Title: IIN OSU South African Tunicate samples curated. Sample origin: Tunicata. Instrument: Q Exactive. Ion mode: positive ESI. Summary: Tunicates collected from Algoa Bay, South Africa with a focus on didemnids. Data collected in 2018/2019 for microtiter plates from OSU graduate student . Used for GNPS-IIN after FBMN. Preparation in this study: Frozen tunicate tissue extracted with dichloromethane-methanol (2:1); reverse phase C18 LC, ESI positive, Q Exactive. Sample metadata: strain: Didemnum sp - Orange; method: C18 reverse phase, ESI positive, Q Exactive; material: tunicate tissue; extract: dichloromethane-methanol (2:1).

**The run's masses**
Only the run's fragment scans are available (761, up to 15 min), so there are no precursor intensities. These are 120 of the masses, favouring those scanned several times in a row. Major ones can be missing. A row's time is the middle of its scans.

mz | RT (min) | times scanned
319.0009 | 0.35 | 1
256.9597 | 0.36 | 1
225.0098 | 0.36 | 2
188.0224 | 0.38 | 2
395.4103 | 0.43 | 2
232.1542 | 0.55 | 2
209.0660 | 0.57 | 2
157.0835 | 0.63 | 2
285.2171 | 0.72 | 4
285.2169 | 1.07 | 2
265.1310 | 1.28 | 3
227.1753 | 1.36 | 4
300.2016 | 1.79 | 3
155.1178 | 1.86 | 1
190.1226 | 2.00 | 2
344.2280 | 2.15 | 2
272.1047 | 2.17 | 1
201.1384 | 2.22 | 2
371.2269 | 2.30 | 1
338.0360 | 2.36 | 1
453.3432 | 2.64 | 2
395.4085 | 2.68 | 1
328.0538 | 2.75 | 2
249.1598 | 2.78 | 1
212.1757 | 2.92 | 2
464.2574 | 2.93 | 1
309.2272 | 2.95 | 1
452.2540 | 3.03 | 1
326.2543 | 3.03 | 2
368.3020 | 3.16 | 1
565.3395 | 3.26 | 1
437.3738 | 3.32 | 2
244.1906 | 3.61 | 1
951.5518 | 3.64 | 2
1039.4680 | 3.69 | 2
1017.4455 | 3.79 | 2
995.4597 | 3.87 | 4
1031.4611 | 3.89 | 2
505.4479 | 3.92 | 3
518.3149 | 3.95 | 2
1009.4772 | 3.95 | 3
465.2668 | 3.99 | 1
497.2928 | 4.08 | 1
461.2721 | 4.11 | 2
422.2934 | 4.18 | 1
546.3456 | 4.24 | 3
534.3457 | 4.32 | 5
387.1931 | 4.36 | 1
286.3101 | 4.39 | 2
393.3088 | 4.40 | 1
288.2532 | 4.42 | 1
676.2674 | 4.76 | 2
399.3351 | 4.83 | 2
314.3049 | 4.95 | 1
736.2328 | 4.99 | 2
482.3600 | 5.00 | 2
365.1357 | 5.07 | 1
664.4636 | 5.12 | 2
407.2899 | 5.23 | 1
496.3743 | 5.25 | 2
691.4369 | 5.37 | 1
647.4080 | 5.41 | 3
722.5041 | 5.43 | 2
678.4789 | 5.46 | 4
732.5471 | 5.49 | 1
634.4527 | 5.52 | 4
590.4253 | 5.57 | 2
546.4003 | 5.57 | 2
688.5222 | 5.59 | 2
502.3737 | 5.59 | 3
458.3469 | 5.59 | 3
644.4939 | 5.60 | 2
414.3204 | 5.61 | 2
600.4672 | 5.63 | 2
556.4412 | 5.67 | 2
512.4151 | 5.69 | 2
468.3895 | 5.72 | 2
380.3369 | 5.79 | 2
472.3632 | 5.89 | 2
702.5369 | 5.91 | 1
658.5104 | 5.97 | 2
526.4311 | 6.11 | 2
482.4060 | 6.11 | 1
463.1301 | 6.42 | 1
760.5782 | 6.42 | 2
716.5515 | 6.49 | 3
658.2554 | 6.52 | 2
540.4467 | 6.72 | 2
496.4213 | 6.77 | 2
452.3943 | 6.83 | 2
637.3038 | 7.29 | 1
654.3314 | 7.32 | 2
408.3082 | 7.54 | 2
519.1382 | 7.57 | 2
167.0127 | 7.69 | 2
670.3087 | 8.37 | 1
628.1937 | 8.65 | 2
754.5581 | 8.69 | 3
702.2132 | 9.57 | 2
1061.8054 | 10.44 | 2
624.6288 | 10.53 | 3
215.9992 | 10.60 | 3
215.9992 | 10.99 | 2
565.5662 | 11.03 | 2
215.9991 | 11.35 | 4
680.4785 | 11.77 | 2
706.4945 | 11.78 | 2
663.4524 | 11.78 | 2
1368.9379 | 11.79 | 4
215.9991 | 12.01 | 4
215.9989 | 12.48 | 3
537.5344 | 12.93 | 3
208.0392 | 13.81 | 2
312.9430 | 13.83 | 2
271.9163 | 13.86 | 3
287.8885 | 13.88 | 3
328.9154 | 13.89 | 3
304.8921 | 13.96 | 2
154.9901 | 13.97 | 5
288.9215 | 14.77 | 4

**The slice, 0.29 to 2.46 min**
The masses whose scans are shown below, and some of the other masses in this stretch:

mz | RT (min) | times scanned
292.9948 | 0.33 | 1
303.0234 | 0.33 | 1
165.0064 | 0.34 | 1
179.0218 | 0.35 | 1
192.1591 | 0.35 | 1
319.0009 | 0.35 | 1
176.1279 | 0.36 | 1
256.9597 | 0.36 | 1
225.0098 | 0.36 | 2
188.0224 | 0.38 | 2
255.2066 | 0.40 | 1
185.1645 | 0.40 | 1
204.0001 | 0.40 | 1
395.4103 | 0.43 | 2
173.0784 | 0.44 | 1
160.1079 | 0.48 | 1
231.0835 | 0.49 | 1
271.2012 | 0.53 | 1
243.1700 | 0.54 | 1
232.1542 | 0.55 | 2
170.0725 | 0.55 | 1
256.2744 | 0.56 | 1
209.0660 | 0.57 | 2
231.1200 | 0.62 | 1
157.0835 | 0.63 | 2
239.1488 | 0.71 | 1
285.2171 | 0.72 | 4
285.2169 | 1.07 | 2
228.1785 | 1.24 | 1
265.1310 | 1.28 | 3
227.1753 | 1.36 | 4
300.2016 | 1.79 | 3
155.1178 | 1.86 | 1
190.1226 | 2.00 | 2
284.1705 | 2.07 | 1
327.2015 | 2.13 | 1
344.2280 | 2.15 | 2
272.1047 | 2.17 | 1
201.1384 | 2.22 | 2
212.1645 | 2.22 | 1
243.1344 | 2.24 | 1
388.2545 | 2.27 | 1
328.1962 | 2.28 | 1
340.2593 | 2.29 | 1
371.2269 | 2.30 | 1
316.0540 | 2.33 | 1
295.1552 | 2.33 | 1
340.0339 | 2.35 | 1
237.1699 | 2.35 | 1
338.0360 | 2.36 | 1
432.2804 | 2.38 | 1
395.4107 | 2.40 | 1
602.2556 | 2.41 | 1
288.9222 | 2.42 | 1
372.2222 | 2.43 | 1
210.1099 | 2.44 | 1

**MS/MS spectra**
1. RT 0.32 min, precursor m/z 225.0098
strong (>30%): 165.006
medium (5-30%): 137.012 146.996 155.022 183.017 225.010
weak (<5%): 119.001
Ion formula probably C7H10KN2O2S+.
Fragment ions:
m/z 225.010 precursor
m/z 165.006 C5H6KN2O2+ (loss of C2H4S)
m/z 155.022 C4H8KN2O2+ (loss of C3H2S)
m/z 146.996 C5H4KN2O+ (loss of C2H6OS)
m/z 137.012 C4H6KN2O+ (loss of C3H4OS)
m/z 119.001 C4H4KN2+

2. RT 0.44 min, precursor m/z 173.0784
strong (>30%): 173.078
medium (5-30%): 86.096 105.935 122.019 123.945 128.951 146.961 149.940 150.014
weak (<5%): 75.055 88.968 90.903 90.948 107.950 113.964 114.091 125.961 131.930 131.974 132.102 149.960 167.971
Unknown.

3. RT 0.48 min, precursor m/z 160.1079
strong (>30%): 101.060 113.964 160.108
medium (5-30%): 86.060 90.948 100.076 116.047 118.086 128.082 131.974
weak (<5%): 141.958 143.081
Ion C6H14N3O2+, likely [M+H]+ of C6H13N3O2; structure open. This scan alone may not settle the call.
Fragment ions:
m/z 160.108 precursor
m/z 128.082 C5H10N3O+ (loss of CH4O)
m/z 118.086 C5H12NO2+ (loss of CH2N2)
m/z 101.060 C5H9O2+ (loss of CH5N3)
m/z 100.076 C5H10NO+ (loss of CH4N2O)
m/z 86.060 C4H8NO+ (loss of C2H6N2O)
Structure candidates for C6H13N3O2 [M+H]+, most likely first:
delta-guanidinovaleric acid, N=C(N)NCCCCC(=O)O 40%
something else 60%

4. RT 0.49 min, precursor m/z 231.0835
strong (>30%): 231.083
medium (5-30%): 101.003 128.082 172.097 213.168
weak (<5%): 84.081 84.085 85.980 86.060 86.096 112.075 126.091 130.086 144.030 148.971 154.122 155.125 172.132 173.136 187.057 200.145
By mass alone: 128.082 C5H10N3O+, 112.075 C6H10NO+, 86.060 C4H8NO+, 84.081 C5H10N+. Commonly read as 84.081 (lysine or pipecolate immonium), though other structures fit.

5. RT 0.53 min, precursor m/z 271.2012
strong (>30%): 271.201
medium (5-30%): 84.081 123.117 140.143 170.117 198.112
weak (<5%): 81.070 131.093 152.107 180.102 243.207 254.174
Ion C14H27N2O3+, likely [M+H]+ of C14H26N2O3; structure open.
Fragment ions:
m/z 271.201 precursor
m/z 254.174 C14H24NO3+ (loss of NH3)
m/z 243.207 C13H27N2O2+ (loss of CO)
m/z 198.112 C10H16NO3+ (loss of C4H11N)
m/z 170.117 C9H16NO2+
m/z 152.107 C9H14NO+
m/z 140.143 C9H18N+
m/z 123.117 C9H15+
m/z 84.081 C5H10N+
m/z 81.070 C6H9+
Structure candidates for C14H26N2O3 [M+H]+, most likely first:
CC1(C)CC(N(C=O)CCCC(=O)O)CC(C)(C)N1 (in silico) 16%
CC1(C)CC(NC(=O)CCCC(=O)O)CC(C)(C)N1 5%
something else 79%

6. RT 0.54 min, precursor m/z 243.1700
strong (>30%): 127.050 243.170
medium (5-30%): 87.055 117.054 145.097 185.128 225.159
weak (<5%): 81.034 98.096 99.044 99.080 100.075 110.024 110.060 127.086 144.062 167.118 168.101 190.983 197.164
Ion C12H23N2O3+, likely [M+H]+ of C12H22N2O3; structure open.
Fragment ions:
m/z 243.170 precursor
m/z 225.159 C12H21N2O2+ (loss of H2O)
m/z 197.164 C11H21N2O+ (loss of CH2O2)
m/z 185.128 C9H17N2O2+ (loss of C3H6O)
m/z 168.101 C9H14NO2+ (loss of C3H9NO)
m/z 167.118 C9H15N2O+ (loss of C3H8O2)
m/z 145.097 C6H13N2O2+ (loss of C6H10O)
m/z 127.086 C6H11N2O+
m/z 127.050 C5H7N2O2+
m/z 117.054 C5H9O3+
m/z 110.060 C6H8NO+
m/z 100.075 C5H10NO+
m/z 99.080 C6H11O+
m/z 99.044 C5H7O2+
m/z 98.096 C6H12N+
m/z 87.055 C3H7N2O+

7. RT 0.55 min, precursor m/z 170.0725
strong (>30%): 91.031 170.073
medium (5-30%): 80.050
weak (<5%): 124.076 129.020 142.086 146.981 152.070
By mass alone: 80.050 C5H6N+. Candidate ion formulas, none certain: C9H13ClN+ 0.26.

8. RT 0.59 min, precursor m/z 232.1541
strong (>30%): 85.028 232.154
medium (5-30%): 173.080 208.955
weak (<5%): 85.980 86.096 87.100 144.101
Lipid: CAR 4:0 (C11H21NO4, [M+H]+). Branching and the place of the chain on the backbone are not determined.
Fragment ions:
m/z 232.154 precursor
m/z 173.080 C8H13O4+ (loss of C3H9N)
m/z 85.028 C4H5O2+

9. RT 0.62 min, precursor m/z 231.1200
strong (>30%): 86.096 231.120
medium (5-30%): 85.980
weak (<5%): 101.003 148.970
By mass alone: 86.096 C5H12N+. Commonly read as 86.096 (leucine or isoleucine immonium), though other structures fit.

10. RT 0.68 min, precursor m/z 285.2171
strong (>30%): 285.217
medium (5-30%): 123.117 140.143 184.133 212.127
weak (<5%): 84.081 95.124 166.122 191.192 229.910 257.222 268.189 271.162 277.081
Ion formula probably C15H29N2O3+.
Fragment ions:
m/z 285.217 precursor
m/z 268.189 C15H26NO3+ (loss of NH3)
m/z 257.222 C14H29N2O2+ (loss of CO)
m/z 212.127 C11H18NO3+ (loss of C4H11N)
m/z 184.133 C10H18NO2+
m/z 166.122 C10H16NO+
m/z 140.143 C9H18N+
m/z 123.117 C9H15+
m/z 84.081 C5H10N+

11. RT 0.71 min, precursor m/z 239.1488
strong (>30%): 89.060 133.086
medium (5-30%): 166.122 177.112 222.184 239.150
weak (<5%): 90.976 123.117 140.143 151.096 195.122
Likely pentaethylene glycol, OCCOCCOCCOCCOCCO (C10H22O6, [M+H]+). Class: Organooxygen compounds.
Fragment ions:
m/z 239.150 precursor
m/z 177.112 C8H17O4+ from *CCOCCOCCOCCO
m/z 151.096 C6H15O4+ from *OCCOCCOCCO
m/z 133.086 C6H13O3+ from *CCOCCOCCO
m/z 123.117 C9H15+
m/z 89.060 C4H9O2+ from *CCOCCO
Structure candidates for C10H22O6 [M+H]+, most likely first:
pentaethylene glycol, OCCOCCOCCOCCOCCO 87%
something else 13%

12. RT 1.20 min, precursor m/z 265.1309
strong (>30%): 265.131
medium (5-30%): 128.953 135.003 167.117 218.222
Ion formula C12H22KN2O2+; adduct and structure open. Another ion of the same compound would help confirm this.

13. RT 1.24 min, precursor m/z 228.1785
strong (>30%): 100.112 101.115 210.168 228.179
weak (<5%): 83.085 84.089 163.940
Ion formula C12H23N2O2+; adduct and structure open. What was isolated is the M+1 isotope of that ion.

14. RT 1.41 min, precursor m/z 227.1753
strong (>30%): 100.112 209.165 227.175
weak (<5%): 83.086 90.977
Ion formula C12H23N2O2+; adduct and structure open.
Fragment ions:
m/z 227.175 precursor
m/z 209.165 C12H21N2O+ (loss of H2O)
m/z 100.112 C6H14N+
m/z 83.086 C6H11+

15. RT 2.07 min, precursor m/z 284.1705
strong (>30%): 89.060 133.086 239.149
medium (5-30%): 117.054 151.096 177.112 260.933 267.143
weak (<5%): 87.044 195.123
Ion C11H26NO7+, likely [M+NH4]+ of C11H22O7; structure open.
Fragment ions:
m/z 267.143 C11H23O7+ (loss of NH3)
m/z 239.149 C10H23O6+ (loss of CH3NO)
m/z 177.112 C8H17O4+
m/z 151.096 C6H15O4+
m/z 133.086 C6H13O3+
m/z 117.054 C5H9O3+
m/z 89.060 C4H9O2+
Structure candidates for C11H22O7 [M+NH4]+, most likely first:
O=COCCOCCOCCOCCOCCO (in silico) 21%
something else 79%

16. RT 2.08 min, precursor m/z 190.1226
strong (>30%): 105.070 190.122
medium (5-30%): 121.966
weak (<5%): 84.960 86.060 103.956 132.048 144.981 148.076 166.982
Ion formula C12H16NO+; adduct and structure open.
Fragment ions:
m/z 190.122 precursor
m/z 105.070 C8H9+ (loss of C4H7NO)
m/z 86.060 C4H8NO+

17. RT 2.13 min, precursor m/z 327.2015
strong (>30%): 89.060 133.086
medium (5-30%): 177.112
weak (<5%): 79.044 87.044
Best structure, with high confidence: heptaethylene glycol, OCCOCCOCCOCCOCCOCCOCCO (C14H30O8, [M+H]+). Class: Organooxygen compounds.
Fragment ions:
m/z 177.112 C8H17O4+ from *CCOCCOCCOCCO
m/z 133.086 C6H13O3+ from *CCOCCOCCO
m/z 89.060 C4H9O2+ from *CCOCCO
Structure candidates for C14H30O8 [M+H]+, most likely first:
heptaethylene glycol, OCCOCCOCCOCCOCCOCCOCCO 98%
something else 2%

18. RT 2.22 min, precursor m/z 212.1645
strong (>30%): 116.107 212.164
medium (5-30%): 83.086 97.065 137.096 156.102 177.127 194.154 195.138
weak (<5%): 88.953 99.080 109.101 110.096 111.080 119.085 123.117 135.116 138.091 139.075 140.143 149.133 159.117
Ion formula C12H22NO2+; adduct and structure open.
Fragment ions:
m/z 212.164 precursor
m/z 195.138 C12H19O2+ (loss of NH3)
m/z 194.154 C12H20NO+ (loss of H2O)
m/z 177.127 C12H17O+ (loss of H2O + NH3)
m/z 159.117 C12H15+ (loss of 2 H2O + NH3)
m/z 156.102 C8H14NO2+ (loss of C4H8)
m/z 149.133 C11H17+ (loss of CH5NO2)
m/z 139.075 C8H11O2+ (loss of C4H11N)
m/z 137.096 C9H13O+ (loss of C3H9NO)
m/z 116.107 C6H14NO+ (loss of C6H8O)
m/z 110.096 C7H12N+
m/z 109.101 C8H13+
m/z 99.080 C6H11O+
m/z 97.065 C6H9O+
m/z 83.086 C6H11+

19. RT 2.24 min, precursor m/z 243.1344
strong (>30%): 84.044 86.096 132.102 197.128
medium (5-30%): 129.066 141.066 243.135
Ion C11H19N2O4+, likely [M+H]+ of C11H18N2O4; structure open. Class: Carboxylic acids and derivatives.
Fragment ions:
m/z 243.135 precursor
m/z 197.128 C10H17N2O2+ (loss of CH2O2)
m/z 141.066 C6H9N2O2+
m/z 132.102 C6H14NO2+
m/z 129.066 C5H9N2O2+
m/z 86.096 C5H12N+
m/z 84.044 C4H6NO+
Structure candidates for C11H18N2O4 [M+H]+, most likely first:
3-(5-butan-2-yl-3,6-dioxopiperazin-2-yl)propanoic acid, CCC(C)C1NC(=O)C(CCC(=O)O)NC1=O 7%
PyroglutamylIsoleucine, CCC(C)C(NC(=O)C1CCC(=O)N1)C(=O)O 6%
Pyroglutamylleucine, CC(C)CC(NC(=O)C1CCC(=O)N1)C(=O)O 5%
something else 82%

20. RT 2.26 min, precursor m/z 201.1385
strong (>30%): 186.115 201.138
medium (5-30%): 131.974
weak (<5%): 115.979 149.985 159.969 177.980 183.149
Ion formula C13H17N2+; adduct and structure open.
Fragment ions:
m/z 201.138 precursor
m/z 186.115 C12H14N2+•

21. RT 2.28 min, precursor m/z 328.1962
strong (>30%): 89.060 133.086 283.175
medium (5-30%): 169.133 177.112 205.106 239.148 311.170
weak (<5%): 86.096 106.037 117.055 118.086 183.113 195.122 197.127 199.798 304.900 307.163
Likely O=COCCOCCOCCOCCOCCOCCO (C13H26O8, [M+NH4]+). Class: Carboxylic acids and derivatives.
Fragment ions:
m/z 311.170 C13H27O8+ (loss of NH3)
m/z 283.175 C12H27O7+ (loss of CH3NO)
m/z 239.148 C10H23O6+ (loss of C3H7NO2)
m/z 195.122 C8H19O5+
m/z 177.112 C8H17O4+ from *CCOCCOCCOCCO
m/z 133.086 C6H13O3+ from *CCOCCOCCO
m/z 89.060 C4H9O2+ from *CCOCCO
Structure candidates for C13H26O8 [M+NH4]+, most likely first:
O=COCCOCCOCCOCCOCCOCCO 73%
something else 27%

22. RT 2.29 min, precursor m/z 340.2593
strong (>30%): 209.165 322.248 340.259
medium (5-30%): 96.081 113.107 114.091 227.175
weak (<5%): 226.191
Likely O=C1CCCCCNC(=O)CCCCCNC(=O)CCCCCN1 (C18H33N3O3, [M+H]+). Class: Lactams.
Fragment ions:
m/z 340.259 precursor
m/z 322.248 C18H32N3O2+ (loss of H2O)
m/z 227.175 C12H23N2O2+
m/z 226.191 C12H24N3O+
m/z 209.165 C12H21N2O+
m/z 114.091 C6H12NO+
m/z 113.107 C6H13N2+
m/z 96.081 C6H10N+
Structure candidates for C18H33N3O3 [M+H]+, most likely first:
O=C1CCCCCNC(=O)CCCCCNC(=O)CCCCCN1 75%
something else 25%

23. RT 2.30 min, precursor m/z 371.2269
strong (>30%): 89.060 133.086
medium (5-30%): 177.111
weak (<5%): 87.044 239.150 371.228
Best structure, with high confidence: Octaethylene glycol, OCCOCCOCCOCCOCCOCCOCCOCCO (C16H34O9, [M+H]+). Class: Organooxygen compounds.
Fragment ions:
m/z 371.228 precursor
m/z 177.111 C8H17O4+ from *CCOCCOCCOCCO
m/z 133.086 C6H13O3+ from *CCOCCOCCO
m/z 89.060 C4H9O2+ from *CCOCCO
m/z 87.044 C4H7O2+
Structure candidates for C16H34O9 [M+H]+, most likely first:
Octaethylene glycol, OCCOCCOCCOCCOCCOCCOCCOCCO 92%
something else 8%

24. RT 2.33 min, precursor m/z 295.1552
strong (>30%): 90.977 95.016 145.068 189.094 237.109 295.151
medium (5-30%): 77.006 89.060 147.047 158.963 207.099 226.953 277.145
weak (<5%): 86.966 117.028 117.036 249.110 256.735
Precursor loses H2O to 277.145. By mass alone: 89.060 C4H9O2+.

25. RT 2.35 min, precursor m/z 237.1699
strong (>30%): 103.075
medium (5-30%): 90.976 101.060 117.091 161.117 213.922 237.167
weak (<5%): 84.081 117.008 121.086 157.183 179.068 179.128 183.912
Ion C11H25O5+, likely [M+H]+ of C11H24O5; structure open. Class: Organooxygen compounds.
Fragment ions:
m/z 237.167 precursor
m/z 161.117 C8H17O3+ (loss of C3H8O2)
m/z 121.086 C5H13O3+
m/z 117.091 C6H13O2+
m/z 103.075 C5H11O2+
m/z 101.060 C5H9O2+
Structure candidates for C11H24O5 [M+H]+, most likely first:
CC(O)COC(C)COC(C)COCCO 29%
CC(CO)OCC(C)OCC(C)OCCO (in silico) 6%
something else 65%

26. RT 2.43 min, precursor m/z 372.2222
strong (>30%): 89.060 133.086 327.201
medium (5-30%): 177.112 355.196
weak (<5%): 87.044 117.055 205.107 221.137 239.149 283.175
Ion C15H34NO9+, likely [M+NH4]+ of C15H30O9; structure open. Class: Carboxylic acids and derivatives.
Fragment ions:
m/z 355.196 C15H31O9+ (loss of NH3)
m/z 327.201 C14H31O8+ (loss of CH3NO)
m/z 283.175 C12H27O7+ (loss of C3H7NO2)
m/z 239.149 C10H23O6+
m/z 177.112 C8H17O4+
m/z 133.086 C6H13O3+
m/z 89.060 C4H9O2+
m/z 87.044 C4H7O2+
Structure candidates for C15H30O9 [M+NH4]+, most likely first:
O=C(O)CCOCCOCCOCCOCCOCCOCCO 43%
COC(=O)COCCOCCOCCOCCOCCOCCO 9%
something else 48%

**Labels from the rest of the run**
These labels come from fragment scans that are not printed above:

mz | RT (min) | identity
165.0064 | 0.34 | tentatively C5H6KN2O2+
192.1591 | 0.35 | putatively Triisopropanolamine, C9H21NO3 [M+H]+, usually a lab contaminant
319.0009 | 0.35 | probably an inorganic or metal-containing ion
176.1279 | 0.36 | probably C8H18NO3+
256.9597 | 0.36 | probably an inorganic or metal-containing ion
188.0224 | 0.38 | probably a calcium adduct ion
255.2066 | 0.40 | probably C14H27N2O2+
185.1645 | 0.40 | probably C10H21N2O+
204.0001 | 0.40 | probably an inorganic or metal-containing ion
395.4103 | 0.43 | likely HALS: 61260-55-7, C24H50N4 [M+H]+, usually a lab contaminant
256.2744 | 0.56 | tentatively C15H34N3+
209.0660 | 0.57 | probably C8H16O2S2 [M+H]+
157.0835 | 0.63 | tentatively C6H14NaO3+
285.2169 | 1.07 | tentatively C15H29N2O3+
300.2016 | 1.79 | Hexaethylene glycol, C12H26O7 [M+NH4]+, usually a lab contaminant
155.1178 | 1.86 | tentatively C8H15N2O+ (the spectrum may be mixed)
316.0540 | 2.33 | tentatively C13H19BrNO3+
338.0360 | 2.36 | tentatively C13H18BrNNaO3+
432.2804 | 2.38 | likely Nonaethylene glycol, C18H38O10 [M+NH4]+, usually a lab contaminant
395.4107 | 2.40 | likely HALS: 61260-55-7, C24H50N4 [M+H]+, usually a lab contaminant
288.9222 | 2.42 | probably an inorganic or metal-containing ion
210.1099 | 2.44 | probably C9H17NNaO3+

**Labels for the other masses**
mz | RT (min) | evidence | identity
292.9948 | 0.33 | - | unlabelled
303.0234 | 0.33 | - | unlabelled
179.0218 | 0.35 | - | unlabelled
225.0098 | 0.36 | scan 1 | tentatively C7H10KN2O2S+
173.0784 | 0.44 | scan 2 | unlabelled
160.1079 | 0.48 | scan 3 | probably C6H13N3O2 [M+H]+
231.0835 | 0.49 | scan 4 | unlabelled
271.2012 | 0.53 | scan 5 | probably C14H26N2O3 [M+H]+
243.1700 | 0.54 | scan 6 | probably C12H22N2O3 [M+H]+
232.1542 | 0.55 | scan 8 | CAR 4:0, C11H21NO4 [M+H]+
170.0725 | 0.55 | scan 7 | unlabelled
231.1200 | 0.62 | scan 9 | unlabelled
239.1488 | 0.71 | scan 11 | likely pentaethylene glycol, C10H22O6 [M+H]+, usually a lab contaminant
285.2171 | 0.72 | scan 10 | tentatively C15H29N2O3+
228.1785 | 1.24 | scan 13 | perhaps an isotope peak of C12H23N2O2+
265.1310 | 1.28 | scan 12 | probably C12H22KN2O2+
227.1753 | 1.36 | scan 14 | C12H23N2O2+
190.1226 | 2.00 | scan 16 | C12H16NO+
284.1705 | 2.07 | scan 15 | probably C11H22O7 [M+NH4]+, in a PEG-type series, so probably a contaminant
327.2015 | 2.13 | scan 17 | heptaethylene glycol, C14H30O8 [M+H]+, usually a lab contaminant
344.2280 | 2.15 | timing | probably [M+NH4]+ of the molecule that gives 327.2015 (heptaethylene glycol), usually a lab contaminant
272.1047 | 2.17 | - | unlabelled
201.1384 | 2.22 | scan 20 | C13H17N2+
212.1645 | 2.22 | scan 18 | C12H22NO2+
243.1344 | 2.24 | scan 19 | probably C11H18N2O4 [M+H]+
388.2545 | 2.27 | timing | probably [M+NH4]+ of the molecule that gives 371.2269 (Octaethylene glycol), usually a lab contaminant
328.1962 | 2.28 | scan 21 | likely O=COCCOCCOCCOCCOCCOCCO, C13H26O8 [M+NH4]+, usually a lab contaminant
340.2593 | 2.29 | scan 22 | likely O=C1CCCCCNC(=O)CCCCCNC(=O)CCCCCN1, C18H33N3O3 [M+H]+, usually a lab contaminant
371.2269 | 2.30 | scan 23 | Octaethylene glycol, C16H34O9 [M+H]+, usually a lab contaminant
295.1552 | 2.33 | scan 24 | unlabelled
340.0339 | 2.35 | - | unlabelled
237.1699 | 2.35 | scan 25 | probably C11H24O5 [M+H]+
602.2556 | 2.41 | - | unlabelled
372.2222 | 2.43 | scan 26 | probably C15H30O9 [M+NH4]+, in a PEG-type series, so probably a contaminant

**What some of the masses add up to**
- At 2.13 min, 2 masses probably come from one molecule, heptaethylene glycol (C14H30O8), usually a lab contaminant: 327.2015 [M+H]+ and 344.2280 [M+NH4]+.
- At 2.30 min, 2 masses probably come from one molecule, Octaethylene glycol (C16H34O9), usually a lab contaminant: 371.2269 [M+H]+ and 388.2545 [M+NH4]+.